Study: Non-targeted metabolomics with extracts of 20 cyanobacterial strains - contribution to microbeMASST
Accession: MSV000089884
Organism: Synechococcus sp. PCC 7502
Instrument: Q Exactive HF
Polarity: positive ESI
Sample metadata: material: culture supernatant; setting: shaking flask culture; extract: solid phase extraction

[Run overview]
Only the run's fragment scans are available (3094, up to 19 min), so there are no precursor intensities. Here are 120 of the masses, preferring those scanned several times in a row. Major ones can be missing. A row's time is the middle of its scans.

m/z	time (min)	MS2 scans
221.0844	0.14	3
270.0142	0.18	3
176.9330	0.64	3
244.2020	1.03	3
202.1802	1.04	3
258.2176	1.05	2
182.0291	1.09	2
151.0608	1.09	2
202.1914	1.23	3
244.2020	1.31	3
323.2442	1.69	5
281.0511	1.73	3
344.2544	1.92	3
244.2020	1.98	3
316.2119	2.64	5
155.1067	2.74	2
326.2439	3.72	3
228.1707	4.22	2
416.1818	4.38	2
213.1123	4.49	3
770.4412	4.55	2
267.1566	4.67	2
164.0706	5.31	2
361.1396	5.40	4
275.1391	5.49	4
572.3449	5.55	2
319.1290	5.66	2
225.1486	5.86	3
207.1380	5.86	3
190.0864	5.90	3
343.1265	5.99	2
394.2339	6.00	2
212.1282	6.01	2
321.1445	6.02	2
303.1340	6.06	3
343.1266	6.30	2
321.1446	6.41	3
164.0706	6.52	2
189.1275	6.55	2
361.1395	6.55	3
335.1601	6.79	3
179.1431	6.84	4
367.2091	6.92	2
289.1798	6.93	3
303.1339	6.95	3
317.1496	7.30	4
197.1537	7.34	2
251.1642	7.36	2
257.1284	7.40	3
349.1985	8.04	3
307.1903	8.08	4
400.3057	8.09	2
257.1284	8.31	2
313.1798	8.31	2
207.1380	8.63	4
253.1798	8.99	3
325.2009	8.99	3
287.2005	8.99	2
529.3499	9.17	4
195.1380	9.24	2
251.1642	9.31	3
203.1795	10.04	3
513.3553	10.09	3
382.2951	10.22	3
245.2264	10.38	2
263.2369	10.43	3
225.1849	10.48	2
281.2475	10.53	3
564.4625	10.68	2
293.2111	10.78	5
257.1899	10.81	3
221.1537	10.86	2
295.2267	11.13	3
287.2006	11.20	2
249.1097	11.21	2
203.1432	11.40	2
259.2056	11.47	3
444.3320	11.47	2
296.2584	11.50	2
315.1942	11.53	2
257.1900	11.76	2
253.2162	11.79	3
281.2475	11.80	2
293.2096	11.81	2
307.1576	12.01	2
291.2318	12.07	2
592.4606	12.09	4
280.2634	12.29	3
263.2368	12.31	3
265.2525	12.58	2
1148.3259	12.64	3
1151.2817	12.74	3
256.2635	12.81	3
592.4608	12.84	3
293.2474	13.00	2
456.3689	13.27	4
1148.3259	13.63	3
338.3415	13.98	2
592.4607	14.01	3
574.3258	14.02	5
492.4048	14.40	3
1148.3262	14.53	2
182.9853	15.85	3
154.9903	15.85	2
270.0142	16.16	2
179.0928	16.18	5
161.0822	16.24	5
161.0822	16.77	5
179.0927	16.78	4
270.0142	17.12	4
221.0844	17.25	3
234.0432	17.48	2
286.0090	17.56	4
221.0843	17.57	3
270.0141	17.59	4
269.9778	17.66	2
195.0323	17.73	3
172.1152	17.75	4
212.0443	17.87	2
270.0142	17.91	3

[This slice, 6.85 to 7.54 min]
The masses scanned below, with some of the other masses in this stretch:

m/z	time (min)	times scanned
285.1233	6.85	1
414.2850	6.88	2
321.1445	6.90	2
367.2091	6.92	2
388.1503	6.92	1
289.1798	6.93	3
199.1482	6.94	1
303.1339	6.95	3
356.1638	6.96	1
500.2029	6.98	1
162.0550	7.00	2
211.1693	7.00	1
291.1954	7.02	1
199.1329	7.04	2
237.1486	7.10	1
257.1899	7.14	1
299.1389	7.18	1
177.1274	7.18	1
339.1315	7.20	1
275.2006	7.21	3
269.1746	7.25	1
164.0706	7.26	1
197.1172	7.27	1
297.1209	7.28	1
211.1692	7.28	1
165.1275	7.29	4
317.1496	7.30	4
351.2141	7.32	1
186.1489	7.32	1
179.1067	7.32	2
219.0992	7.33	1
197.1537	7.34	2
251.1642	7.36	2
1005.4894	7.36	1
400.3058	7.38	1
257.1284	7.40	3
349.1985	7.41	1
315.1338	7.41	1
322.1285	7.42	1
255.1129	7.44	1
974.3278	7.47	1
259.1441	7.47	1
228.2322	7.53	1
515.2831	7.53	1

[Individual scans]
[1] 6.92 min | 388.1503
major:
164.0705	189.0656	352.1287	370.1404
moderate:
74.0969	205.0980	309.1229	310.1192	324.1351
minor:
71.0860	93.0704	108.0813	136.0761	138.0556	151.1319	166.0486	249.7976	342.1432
Ion C19H22N3O6+, likely [M+H]+ of C19H21N3O6; structure open.
Peaks: 71.0860 C5H11+; 74.0969 C4H12N+; 93.0704 C7H9+; 108.0813 C7H10N+; 136.0761 C8H10NO+; 138.0556 C7H8NO2+; 164.0705 C9H10NO2+; 189.0656 C10H9N2O2+ (C9H13NO4 lost); 205.0980 C11H13N2O2+ (C8H9NO4 lost); 310.1192 C17H16N3O3+ (C2H6O3 lost); 324.1351 C18H18N3O3+ (CH2O2 + H2O lost); 370.1404 C19H20N3O5+ (H2O lost)

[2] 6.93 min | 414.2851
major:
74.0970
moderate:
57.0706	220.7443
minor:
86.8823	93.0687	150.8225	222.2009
Best ion formula, uncertain: C22H40NO6+.
Peaks: 57.0706 C4H9+; 74.0970 C4H12N+

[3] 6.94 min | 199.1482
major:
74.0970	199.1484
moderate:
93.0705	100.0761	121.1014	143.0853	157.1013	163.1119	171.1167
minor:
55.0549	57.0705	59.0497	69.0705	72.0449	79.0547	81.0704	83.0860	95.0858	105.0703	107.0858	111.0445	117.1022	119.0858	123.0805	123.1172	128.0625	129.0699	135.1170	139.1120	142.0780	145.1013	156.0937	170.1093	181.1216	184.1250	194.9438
Best ion formula, uncertain: C15H19+.

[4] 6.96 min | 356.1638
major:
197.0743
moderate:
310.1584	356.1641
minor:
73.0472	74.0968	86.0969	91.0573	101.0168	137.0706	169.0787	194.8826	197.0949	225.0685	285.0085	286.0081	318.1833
Ion C16H26N3O4S+, likely [M+H]+ of C16H25N3O4S; structure open. Class: Carboxylic acids and derivatives.
Peaks: 74.0968 C4H12N+; 91.0573 C4H11S+; 101.0168 C3H5N2S+; 197.0743 C9H13N2OS+ (C7H13NO3 lost); 310.1584 C15H24N3O2S+ (CH2O2 lost); 356.1641 C16H26N3O4S+ precursor

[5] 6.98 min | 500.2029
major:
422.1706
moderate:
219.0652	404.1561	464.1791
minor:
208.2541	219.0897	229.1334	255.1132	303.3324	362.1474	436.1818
Best ion formula, uncertain: C25H30N3O8+.
Peaks: 219.0652 C12H11O4+; 229.1334 C14H17N2O+; 255.1132 C15H15N2O2+; 422.1706 C20H26N2O8+•

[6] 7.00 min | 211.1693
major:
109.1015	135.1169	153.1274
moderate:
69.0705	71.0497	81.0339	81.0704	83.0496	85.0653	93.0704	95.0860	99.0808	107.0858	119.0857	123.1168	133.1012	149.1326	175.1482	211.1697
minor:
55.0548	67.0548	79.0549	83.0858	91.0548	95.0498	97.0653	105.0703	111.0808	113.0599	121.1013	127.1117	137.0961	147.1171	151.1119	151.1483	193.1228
Ion C13H23O2+, likely [M+H]+ of C13H22O2; structure open.
Peaks: 55.0548 C4H7+ (C9H16O2 lost); 67.0548 C5H7+ (C8H16O2 lost); 69.0705 C5H9+ (C8H14O2 lost); 71.0497 C4H7O+ (C9H16O lost); 79.0549 C6H7+ (C7H16O2 lost); 81.0339 C5H5O+ (C8H18O lost); 81.0704 C6H9+ (C7H14O2 lost); 83.0496 C5H7O+ (C8H16O lost); 83.0858 C6H11+ (C7H12O2 lost); 85.0653 C5H9O+ (C8H14O lost); 91.0548 C7H7+; 93.0704 C7H9+ (C6H14O2 lost); 95.0498 C6H7O+ (C7H16O lost); 95.0860 C7H11+ (C6H12O2 lost); 97.0653 C6H9O+ (C7H14O lost); 99.0808 C6H11O+ (C7H12O lost); 105.0703 C8H9+; 107.0858 C8H11+ (C5H12O2 lost); 109.1015 C8H13+ (C5H10O2 lost); 111.0808 C7H11O+ (C6H12O lost); 113.0599 C6H9O2+ (C7H14 lost); 121.1013 C9H13+ (C4H10O2 lost); 123.1168 C9H15+ (C4H8O2 lost); 127.1117 C8H15O+ (C5H8O lost); 133.1012 C10H13+; 135.1169 C10H15+ (C3H8O2 lost); 137.0961 C9H13O+ (C4H10O lost); 147.1171 C11H15+; 149.1326 C11H17+ (C2H6O2 lost); 151.1483 C11H19+ (C2H4O2 lost); 153.1274 C10H17O+ (C3H6O lost); 175.1482 C13H19+ (2 H2O lost); 211.1697 C13H23O2+ precursor

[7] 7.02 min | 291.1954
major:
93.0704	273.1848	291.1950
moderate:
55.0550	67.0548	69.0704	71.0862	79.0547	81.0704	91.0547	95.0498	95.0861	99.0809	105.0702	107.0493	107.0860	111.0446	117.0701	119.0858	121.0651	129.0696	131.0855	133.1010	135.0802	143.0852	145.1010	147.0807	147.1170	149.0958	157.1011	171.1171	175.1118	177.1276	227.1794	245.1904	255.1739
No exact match. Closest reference: Prostaglandin A1, CCCCCC(O)C=CC1C=CC(=O)C1CCCCCCC(=O)O ([M+H-H2O]+ 319.2268), shifted by -28.0313 (-C2H4). Ion formula C18H27O3+. Treat the relationship as a lead only.
Peaks: 55.0550 C4H7+; 67.0548 C5H7+; 69.0704 C5H9+; 79.0547 C6H7+; 81.0704 C6H9+; 91.0547 C7H7+; 93.0704 C7H9+ (C11H18O3 lost); 95.0498 C6H7O+ (C12H20O2 lost); 95.0861 C7H11+ (C11H16O3 lost); 105.0702 C8H9+ (C10H18O3 lost); 107.0493 C7H7O+ (C11H20O2 lost); 107.0860 C8H11+ (C10H16O3 lost); 117.0701 C9H9+ (C9H18O3 lost); 119.0858 C9H11+ (C9H16O3 lost); 121.0651 C8H9O+ (C10H18O2 lost); 129.0696 C10H9+ (C8H18O3 lost); 131.0855 C10H11+ (C8H16O3 lost); 133.1010 C10H13+ (C8H14O3 lost); 135.0802 C9H11O+ (C9H16O2 lost); 143.0852 C11H11+ (C7H16O3 lost); 145.1010 C11H13+ (C7H14O3 lost); 147.0807 C10H11O+ (C8H16O2 lost); 147.1170 C11H15+ (C7H12O3 lost); 157.1011 C12H13+ (C6H14O3 lost); 171.1171 C13H15+ (C5H12O3 lost); 175.1118 C12H15O+ (C6H12O2 lost); 227.1794 C17H23+ (CH2O2 + H2O lost); 245.1904 C17H25O+ (CH2O2 lost); 273.1848 C18H25O2+ (H2O lost); 291.1950 C18H27O3+ precursor

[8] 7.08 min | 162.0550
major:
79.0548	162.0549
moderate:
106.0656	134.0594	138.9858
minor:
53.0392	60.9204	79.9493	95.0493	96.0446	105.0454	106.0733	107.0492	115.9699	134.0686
The ion is C9H8NO2+.
Peaks: 53.0392 C4H5+ (C5H3NO2 lost); 79.0548 C6H7+ (C3HNO2 lost); 95.0493 C6H7O+ (C3HNO lost); 106.0656 C7H8N+ (C2O2 lost); 107.0492 C7H7O+ (C2HNO lost); 162.0549 C9H8NO2+ precursor

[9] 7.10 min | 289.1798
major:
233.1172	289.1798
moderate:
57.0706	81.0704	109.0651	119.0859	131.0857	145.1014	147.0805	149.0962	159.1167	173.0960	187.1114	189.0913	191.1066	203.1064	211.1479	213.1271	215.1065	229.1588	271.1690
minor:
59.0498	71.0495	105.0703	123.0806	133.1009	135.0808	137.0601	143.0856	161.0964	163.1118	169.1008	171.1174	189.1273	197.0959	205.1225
The ion is C18H25O3+.
Peaks: 57.0706 C4H9+; 59.0498 C3H7O+; 71.0495 C4H7O+; 81.0704 C6H9+; 105.0703 C8H9+ (C10H16O3 lost); 109.0651 C7H9O+ (C11H16O2 lost); 119.0859 C9H11+ (C9H14O3 lost); 123.0806 C8H11O+ (C10H14O2 lost); 131.0857 C10H11+ (C8H14O3 lost); 133.1009 C10H13+ (C8H12O3 lost); 135.0808 C9H11O+ (C9H14O2 lost); 137.0601 C8H9O2+ (C10H16O lost); 143.0856 C11H11+ (C7H14O3 lost); 145.1014 C11H13+ (C7H12O3 lost); 147.0805 C10H11O+ (C8H14O2 lost); 149.0962 C10H13O+ (C8H12O2 lost); 159.1167 C12H15+ (C6H10O3 lost); 161.0964 C11H13O+ (C7H12O2 lost); 163.1118 C11H15O+ (C7H10O2 lost); 169.1008 C13H13+ (C5H12O3 lost); 171.1174 C13H15+ (C5H10O3 lost); 173.0960 C12H13O+ (C6H12O2 lost); 187.1114 C13H15O+ (C5H10O2 lost); 189.0913 C12H13O2+ (C6H12O lost); 189.1273 C13H17O+ (C5H8O2 lost); 191.1066 C12H15O2+ (C6H10O lost); 203.1064 C13H15O2+ (C5H10O lost); 205.1225 C13H17O2+ (C5H8O lost); 211.1479 C16H19+ (C2H6O3 lost); 213.1271 C15H17O+ (C3H8O2 lost); 215.1065 C14H15O2+ (C4H10O lost); 229.1588 C16H21O+ (C2H4O2 lost); 233.1172 C14H17O3+ (C4H8 lost); 289.1798 C18H25O3+ precursor

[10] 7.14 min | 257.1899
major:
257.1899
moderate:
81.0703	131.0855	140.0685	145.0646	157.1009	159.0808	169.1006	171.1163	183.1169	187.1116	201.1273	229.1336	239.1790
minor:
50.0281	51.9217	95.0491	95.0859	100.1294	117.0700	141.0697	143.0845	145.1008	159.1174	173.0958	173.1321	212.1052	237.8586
The ion is C18H25O+.
Peaks: 81.0703 C6H9+ (C12H16O lost); 95.0491 C6H7O+ (C12H18 lost); 95.0859 C7H11+ (C11H14O lost); 117.0700 C9H9+ (C9H16O lost); 131.0855 C10H11+ (C8H14O lost); 145.0646 C10H9O+ (C8H16 lost); 145.1008 C11H13+ (C7H12O lost); 157.1009 C12H13+ (C6H12O lost); 159.0808 C11H11O+ (C7H14 lost); 159.1174 C12H15+ (C6H10O lost); 173.0958 C12H13O+ (C6H12 lost); 173.1321 C13H17+ (C5H8O lost); 183.1169 C14H15+ (C4H10O lost); 187.1116 C13H15O+ (C5H10 lost); 201.1273 C14H17O+ (C4H8 lost); 257.1899 C18H25O+ precursor

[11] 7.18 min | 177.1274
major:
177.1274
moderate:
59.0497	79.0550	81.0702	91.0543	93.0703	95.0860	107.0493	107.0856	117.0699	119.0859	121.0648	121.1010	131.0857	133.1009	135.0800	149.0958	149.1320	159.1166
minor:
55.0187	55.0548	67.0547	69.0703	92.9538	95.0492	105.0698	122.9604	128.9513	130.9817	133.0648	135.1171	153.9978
Ion C12H17O+, likely [M+H]+ of C12H16O; structure open.
Peaks: 55.0187 C3H3O+ (C9H14 lost); 55.0548 C4H7+ (C8H10O lost); 59.0497 C3H7O+ (C9H10 lost); 67.0547 C5H7+ (C7H10O lost); 69.0703 C5H9+ (C7H8O lost); 79.0550 C6H7+ (C6H10O lost); 81.0702 C6H9+ (C6H8O lost); 91.0543 C7H7+ (C5H10O lost); 93.0703 C7H9+ (C5H8O lost); 95.0492 C6H7O+ (C6H10 lost); 95.0860 C7H11+ (C5H6O lost); 105.0698 C8H9+ (C4H8O lost); 107.0493 C7H7O+ (C5H10 lost); 107.0856 C8H11+ (C4H6O lost); 117.0699 C9H9+ (C3H8O lost); 119.0859 C9H11+ (C3H6O lost); 121.0648 C8H9O+ (C4H8 lost); 121.1010 C9H13+ (C3H4O lost); 131.0857 C10H11+ (C2H6O lost); 133.0648 C9H9O+ (C3H8 lost); 133.1009 C10H13+ (C2H4O lost); 135.0800 C9H11O+ (C3H6 lost); 135.1171 C10H15+ (C2H2O lost); 149.0958 C10H13O+ (C2H4 lost); 149.1320 C11H17+ (CO lost); 159.1166 C12H15+ (H2O lost); 177.1274 C12H17O+ precursor

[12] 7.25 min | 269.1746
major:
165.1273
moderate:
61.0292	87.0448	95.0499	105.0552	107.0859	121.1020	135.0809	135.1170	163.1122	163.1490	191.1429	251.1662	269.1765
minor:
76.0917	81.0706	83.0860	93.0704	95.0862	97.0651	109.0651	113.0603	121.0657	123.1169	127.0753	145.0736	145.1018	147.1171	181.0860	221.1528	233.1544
The ion is C15H25O4+.
Peaks: 61.0292 C2H5O2+; 81.0706 C6H9+ (C9H16O4 lost); 83.0860 C6H11+ (C9H14O4 lost); 87.0448 C4H7O2+ (C11H18O2 lost); 93.0704 C7H9+ (C8H16O4 lost); 95.0499 C6H7O+ (C9H18O3 lost); 95.0862 C7H11+ (C8H14O4 lost); 97.0651 C6H9O+ (C9H16O3 lost); 105.0552 C4H9O3+ (C11H16O lost); 107.0859 C8H11+ (C7H14O4 lost); 109.0651 C7H9O+ (C8H16O3 lost); 113.0603 C6H9O2+ (C9H16O2 lost); 121.0657 C8H9O+ (C7H16O3 lost); 121.1020 C9H13+ (C6H12O4 lost); 123.1169 C9H15+ (C6H10O4 lost); 127.0753 C7H11O2+ (C8H14O2 lost); 135.0809 C9H11O+ (C6H14O3 lost); 135.1170 C10H15+ (C5H10O4 lost); 145.1018 C11H13+; 147.1171 C11H15+ (C4H10O4 lost); 163.1122 C11H15O+ (C4H10O3 lost); 163.1490 C12H19+ (C3H6O4 lost); 165.1273 C11H17O+ (C4H8O3 lost); 181.0860 C10H13O3+ (C5H12O lost); 191.1429 C13H19O+ (C2H6O3 lost); 233.1544 C15H21O2+ (2 H2O lost); 269.1765 C15H25O4+ precursor

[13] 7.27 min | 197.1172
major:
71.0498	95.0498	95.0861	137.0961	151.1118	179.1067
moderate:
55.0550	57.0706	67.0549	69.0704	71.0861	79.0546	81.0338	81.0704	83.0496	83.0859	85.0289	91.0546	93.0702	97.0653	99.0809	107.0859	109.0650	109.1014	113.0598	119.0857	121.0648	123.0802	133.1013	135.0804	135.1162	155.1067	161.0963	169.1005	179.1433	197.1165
The ion is C11H17O3+.
Peaks: 55.0550 C4H7+ (C7H10O3 lost); 57.0706 C4H9+ (C7H8O3 lost); 67.0549 C5H7+ (C6H10O3 lost); 69.0704 C5H9+ (C6H8O3 lost); 71.0498 C4H7O+ (C7H10O2 lost); 71.0861 C5H11+ (C6H6O3 lost); 79.0546 C6H7+ (C5H10O3 lost); 81.0338 C5H5O+ (C6H12O2 lost); 81.0704 C6H9+ (C5H8O3 lost); 83.0496 C5H7O+ (C6H10O2 lost); 83.0859 C6H11+ (C5H6O3 lost); 85.0289 C4H5O2+ (C7H12O lost); 91.0546 C7H7+ (C4H10O3 lost); 93.0702 C7H9+ (C4H8O3 lost); 95.0498 C6H7O+ (C5H10O2 lost); 95.0861 C7H11+ (C4H6O3 lost); 97.0653 C6H9O+ (C5H8O2 lost); 99.0809 C6H11O+ (C5H6O2 lost); 107.0859 C8H11+ (C3H6O3 lost); 109.0650 C7H9O+ (C4H8O2 lost); 109.1014 C8H13+ (C3H4O3 lost); 113.0598 C6H9O2+ (C5H8O lost); 119.0857 C9H11+ (C2H6O3 lost); 121.0648 C8H9O+ (C3H8O2 lost); 123.0802 C8H11O+ (C3H6O2 lost); 133.1013 C10H13+ (CH2O2 + H2O lost); 135.0804 C9H11O+ (C2H6O2 lost); 135.1162 C10H15+ (CH2O3 lost); 137.0961 C9H13O+ (C2H4O2 lost); 151.1118 C10H15O+ (CH2O2 lost); 155.1067 C9H15O2+ (C2H2O lost); 161.0963 C11H13O+ (2 H2O lost); 179.1067 C11H15O2+ (H2O lost); 197.1165 C11H17O3+ precursor

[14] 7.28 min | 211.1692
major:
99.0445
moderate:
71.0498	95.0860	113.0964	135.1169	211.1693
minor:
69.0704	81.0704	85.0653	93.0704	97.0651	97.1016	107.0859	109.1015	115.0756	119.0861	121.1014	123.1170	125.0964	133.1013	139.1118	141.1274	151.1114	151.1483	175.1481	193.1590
The ion is C13H23O2+.
Peaks: 69.0704 C5H9+ (C8H14O2 lost); 71.0498 C4H7O+ (C9H16O lost); 81.0704 C6H9+ (C7H14O2 lost); 93.0704 C7H9+ (C6H14O2 lost); 95.0860 C7H11+ (C6H12O2 lost); 97.0651 C6H9O+ (C7H14O lost); 99.0445 C5H7O2+ (C8H16 lost); 107.0859 C8H11+ (C5H12O2 lost); 109.1015 C8H13+ (C5H10O2 lost); 113.0964 C7H13O+ (C6H10O lost); 115.0756 C6H11O2+ (C7H12 lost); 123.1170 C9H15+ (C4H8O2 lost); 133.1013 C10H13+; 135.1169 C10H15+ (C3H8O2 lost); 141.1274 C9H17O+ (C4H6O lost); 151.1483 C11H19+ (C2H4O2 lost); 175.1481 C13H19+ (2 H2O lost); 193.1590 C13H21O+ (H2O lost); 211.1693 C13H23O2+ precursor

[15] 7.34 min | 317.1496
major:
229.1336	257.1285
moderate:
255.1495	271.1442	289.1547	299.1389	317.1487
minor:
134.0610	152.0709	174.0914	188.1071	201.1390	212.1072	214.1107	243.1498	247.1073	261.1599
Ion C17H21N2O4+, likely [M+H]+ of C17H20N2O4; structure open. Class: Tetrapyrroles and derivatives.
Possible structures for C17H20N2O4 [M+H]+ (probability): CCC1=C(C)C(=O)NC1=Cc1[nH]c(C=O)c(CCC(=O)O)c1C (in silico) 0.11; CCC1=C(C)C(=Cc2[nH]c(C=O)c(CCC(=O)O)c2C)NC1=O (in silico) 0.05; other 0.84
Peaks: 152.0709 C8H10NO2+ (C9H11NO2 lost); 229.1336 C14H17N2O+ (C3H4O3 lost); 243.1498 C15H19N2O+ (C2H2O3 lost); 255.1495 C16H19N2O+ (CH2O3 lost); 257.1285 C15H17N2O2+ (C2H4O2 lost); 271.1442 C16H19N2O2+ (CH2O2 lost); 289.1547 C16H21N2O3+ (CO lost); 317.1487 C17H21N2O4+ precursor

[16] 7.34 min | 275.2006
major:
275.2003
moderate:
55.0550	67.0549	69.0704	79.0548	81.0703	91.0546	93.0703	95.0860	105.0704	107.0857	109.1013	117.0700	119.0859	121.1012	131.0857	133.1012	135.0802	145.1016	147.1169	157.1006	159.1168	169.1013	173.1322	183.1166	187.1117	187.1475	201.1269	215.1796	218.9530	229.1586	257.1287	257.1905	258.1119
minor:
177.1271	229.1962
The ion is C18H27O2+.
Peaks: 55.0550 C4H7+; 67.0549 C5H7+; 69.0704 C5H9+; 79.0548 C6H7+ (C12H20O2 lost); 81.0703 C6H9+ (C12H18O2 lost); 91.0546 C7H7+ (C11H20O2 lost); 93.0703 C7H9+ (C11H18O2 lost); 95.0860 C7H11+ (C11H16O2 lost); 105.0704 C8H9+ (C10H18O2 lost); 107.0857 C8H11+ (C10H16O2 lost); 109.1013 C8H13+ (C10H14O2 lost); 117.0700 C9H9+ (C9H18O2 lost); 119.0859 C9H11+ (C9H16O2 lost); 121.1012 C9H13+ (C9H14O2 lost); 131.0857 C10H11+ (C8H16O2 lost); 133.1012 C10H13+ (C8H14O2 lost); 135.0802 C9H11O+ (C9H16O lost); 145.1016 C11H13+ (C7H14O2 lost); 147.1169 C11H15+ (C7H12O2 lost); 159.1168 C12H15+ (C6H12O2 lost); 173.1322 C13H17+ (C5H10O2 lost); 177.1271 C12H17O+ (C6H10O lost); 187.1117 C13H15O+ (C5H12O lost); 215.1796 C16H23+ (C2H4O2 lost); 229.1586 C16H21O+ (C2H6O lost); 229.1962 C17H25+ (CH2O2 lost); 257.1905 C18H25O+ (H2O lost); 275.2003 C18H27O2+ precursor

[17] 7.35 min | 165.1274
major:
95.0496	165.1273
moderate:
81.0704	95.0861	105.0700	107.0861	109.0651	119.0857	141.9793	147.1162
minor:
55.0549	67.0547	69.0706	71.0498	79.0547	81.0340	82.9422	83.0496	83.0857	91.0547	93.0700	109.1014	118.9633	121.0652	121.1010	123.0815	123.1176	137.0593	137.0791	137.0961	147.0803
The ion is C11H17O+.
Peaks: 55.0549 C4H7+ (C7H10O lost); 67.0547 C5H7+ (C6H10O lost); 69.0706 C5H9+ (C6H8O lost); 79.0547 C6H7+ (C5H10O lost); 81.0340 C5H5O+ (C6H12 lost); 81.0704 C6H9+ (C5H8O lost); 83.0496 C5H7O+ (C6H10 lost); 83.0857 C6H11+ (C5H6O lost); 91.0547 C7H7+ (C4H10O lost); 93.0700 C7H9+ (C4H8O lost); 95.0496 C6H7O+ (C5H10 lost); 95.0861 C7H11+ (C4H6O lost); 105.0700 C8H9+ (C3H8O lost); 107.0861 C8H11+ (C3H6O lost); 109.0651 C7H9O+ (C4H8 lost); 109.1014 C8H13+ (C3H4O lost); 119.0857 C9H11+ (C2H6O lost); 121.0652 C8H9O+ (C3H8 lost); 121.1010 C9H13+ (C2H4O lost); 123.0815 C8H11O+ (C3H6 lost); 123.1176 C9H15+ (C2H2O lost); 137.0961 C9H13O+ (C2H4 lost); 165.1273 C11H17O+ precursor

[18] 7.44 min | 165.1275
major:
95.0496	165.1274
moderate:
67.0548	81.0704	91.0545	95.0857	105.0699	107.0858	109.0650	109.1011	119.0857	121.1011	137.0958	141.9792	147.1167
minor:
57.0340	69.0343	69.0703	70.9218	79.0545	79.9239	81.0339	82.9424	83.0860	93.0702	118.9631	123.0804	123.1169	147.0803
The ion is C11H17O+.
Peaks: 57.0340 C3H5O+ (C8H12 lost); 67.0548 C5H7+ (C6H10O lost); 69.0343 C4H5O+ (C7H12 lost); 69.0703 C5H9+ (C6H8O lost); 79.0545 C6H7+ (C5H10O lost); 81.0339 C5H5O+ (C6H12 lost); 81.0704 C6H9+ (C5H8O lost); 83.0860 C6H11+ (C5H6O lost); 91.0545 C7H7+ (C4H10O lost); 93.0702 C7H9+ (C4H8O lost); 95.0496 C6H7O+ (C5H10 lost); 95.0857 C7H11+ (C4H6O lost); 105.0699 C8H9+ (C3H8O lost); 107.0858 C8H11+ (C3H6O lost); 109.0650 C7H9O+ (C4H8 lost); 109.1011 C8H13+ (C3H4O lost); 119.0857 C9H11+ (C2H6O lost); 121.1011 C9H13+ (C2H4O lost); 123.0804 C8H11O+ (C3H6 lost); 123.1169 C9H15+ (C2H2O lost); 137.0958 C9H13O+ (C2H4 lost); 147.1167 C11H15+ (H2O lost); 165.1274 C11H17O+ precursor

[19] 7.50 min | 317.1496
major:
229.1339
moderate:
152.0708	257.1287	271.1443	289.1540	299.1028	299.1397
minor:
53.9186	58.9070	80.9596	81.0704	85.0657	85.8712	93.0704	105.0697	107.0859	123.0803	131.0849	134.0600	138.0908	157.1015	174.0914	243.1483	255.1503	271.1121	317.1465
Ion C17H21N2O4+, likely [M+H]+ of C17H20N2O4; structure open. Class: Tetrapyrroles and derivatives.
Possible structures for C17H20N2O4 [M+H]+ (probability): CCC1=C(C)C(=O)NC1=Cc1[nH]c(C=O)c(CCC(=O)O)c1C (in silico) 0.11; CCC1=C(C)C(=Cc2[nH]c(C=O)c(CCC(=O)O)c2C)NC1=O (in silico) 0.05; other 0.84
Peaks: 81.0704 C6H9+; 85.0657 C5H9O+; 93.0704 C7H9+; 105.0697 C8H9+; 107.0859 C8H11+; 123.0803 C8H11O+ (C9H10N2O3 lost); 134.0600 C8H8NO+ (C9H13NO3 lost); 138.0908 C8H12NO+ (C9H9NO3 lost); 152.0708 C8H10NO2+ (C9H11NO2 lost); 157.1015 C12H13+ (C5H8N2O4 lost); 174.0914 C11H12NO+ (C6H9NO3 lost); 229.1339 C14H17N2O+ (C3H4O3 lost); 255.1503 C16H19N2O+ (CH2O3 lost); 257.1287 C15H17N2O2+ (C2H4O2 lost); 271.1443 C16H19N2O2+ (CH2O2 lost); 299.1397 C17H19N2O3+ (H2O lost)

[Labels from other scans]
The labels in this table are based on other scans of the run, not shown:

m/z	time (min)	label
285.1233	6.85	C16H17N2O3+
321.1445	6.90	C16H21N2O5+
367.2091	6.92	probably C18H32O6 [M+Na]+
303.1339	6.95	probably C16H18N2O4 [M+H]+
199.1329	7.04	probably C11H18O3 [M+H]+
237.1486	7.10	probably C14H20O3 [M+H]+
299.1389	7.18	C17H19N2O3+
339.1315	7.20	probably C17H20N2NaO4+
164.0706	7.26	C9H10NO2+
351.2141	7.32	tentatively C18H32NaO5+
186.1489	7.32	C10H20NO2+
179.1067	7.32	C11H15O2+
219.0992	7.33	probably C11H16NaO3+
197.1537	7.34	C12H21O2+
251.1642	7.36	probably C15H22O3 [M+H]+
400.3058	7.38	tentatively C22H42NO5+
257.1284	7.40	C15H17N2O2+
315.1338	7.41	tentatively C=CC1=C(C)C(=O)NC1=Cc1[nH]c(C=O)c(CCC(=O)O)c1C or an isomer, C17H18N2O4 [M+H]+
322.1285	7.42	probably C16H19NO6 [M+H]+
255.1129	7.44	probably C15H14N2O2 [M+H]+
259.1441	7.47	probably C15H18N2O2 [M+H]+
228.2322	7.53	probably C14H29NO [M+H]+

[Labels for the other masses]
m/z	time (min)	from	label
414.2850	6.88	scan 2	tentatively C22H40NO6+
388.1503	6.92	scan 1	probably C19H21N3O6 [M+H]+
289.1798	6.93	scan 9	C18H25O3+
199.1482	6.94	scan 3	tentatively C15H19+
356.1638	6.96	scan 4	probably C16H25N3O4S [M+H]+
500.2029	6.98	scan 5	tentatively C25H30N3O8+
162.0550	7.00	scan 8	C9H8NO2+
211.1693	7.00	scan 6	probably C13H22O2 [M+H]+
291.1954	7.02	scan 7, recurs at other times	C18H27O3+ (perhaps background, or a peak's tail)
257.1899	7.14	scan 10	C18H25O+
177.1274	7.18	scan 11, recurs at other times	probably C12H16O [M+H]+ (perhaps background, or a peak's tail)
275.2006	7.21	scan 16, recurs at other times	C18H27O2+ (perhaps background, or a peak's tail)
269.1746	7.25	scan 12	C15H25O4+
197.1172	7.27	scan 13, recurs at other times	C11H17O3+ (perhaps background, or a peak's tail)
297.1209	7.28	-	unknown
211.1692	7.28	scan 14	C13H23O2+
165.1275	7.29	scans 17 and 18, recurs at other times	C11H17O+ (perhaps background, or a peak's tail)
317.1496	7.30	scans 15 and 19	probably C17H20N2O4 [M+H]+
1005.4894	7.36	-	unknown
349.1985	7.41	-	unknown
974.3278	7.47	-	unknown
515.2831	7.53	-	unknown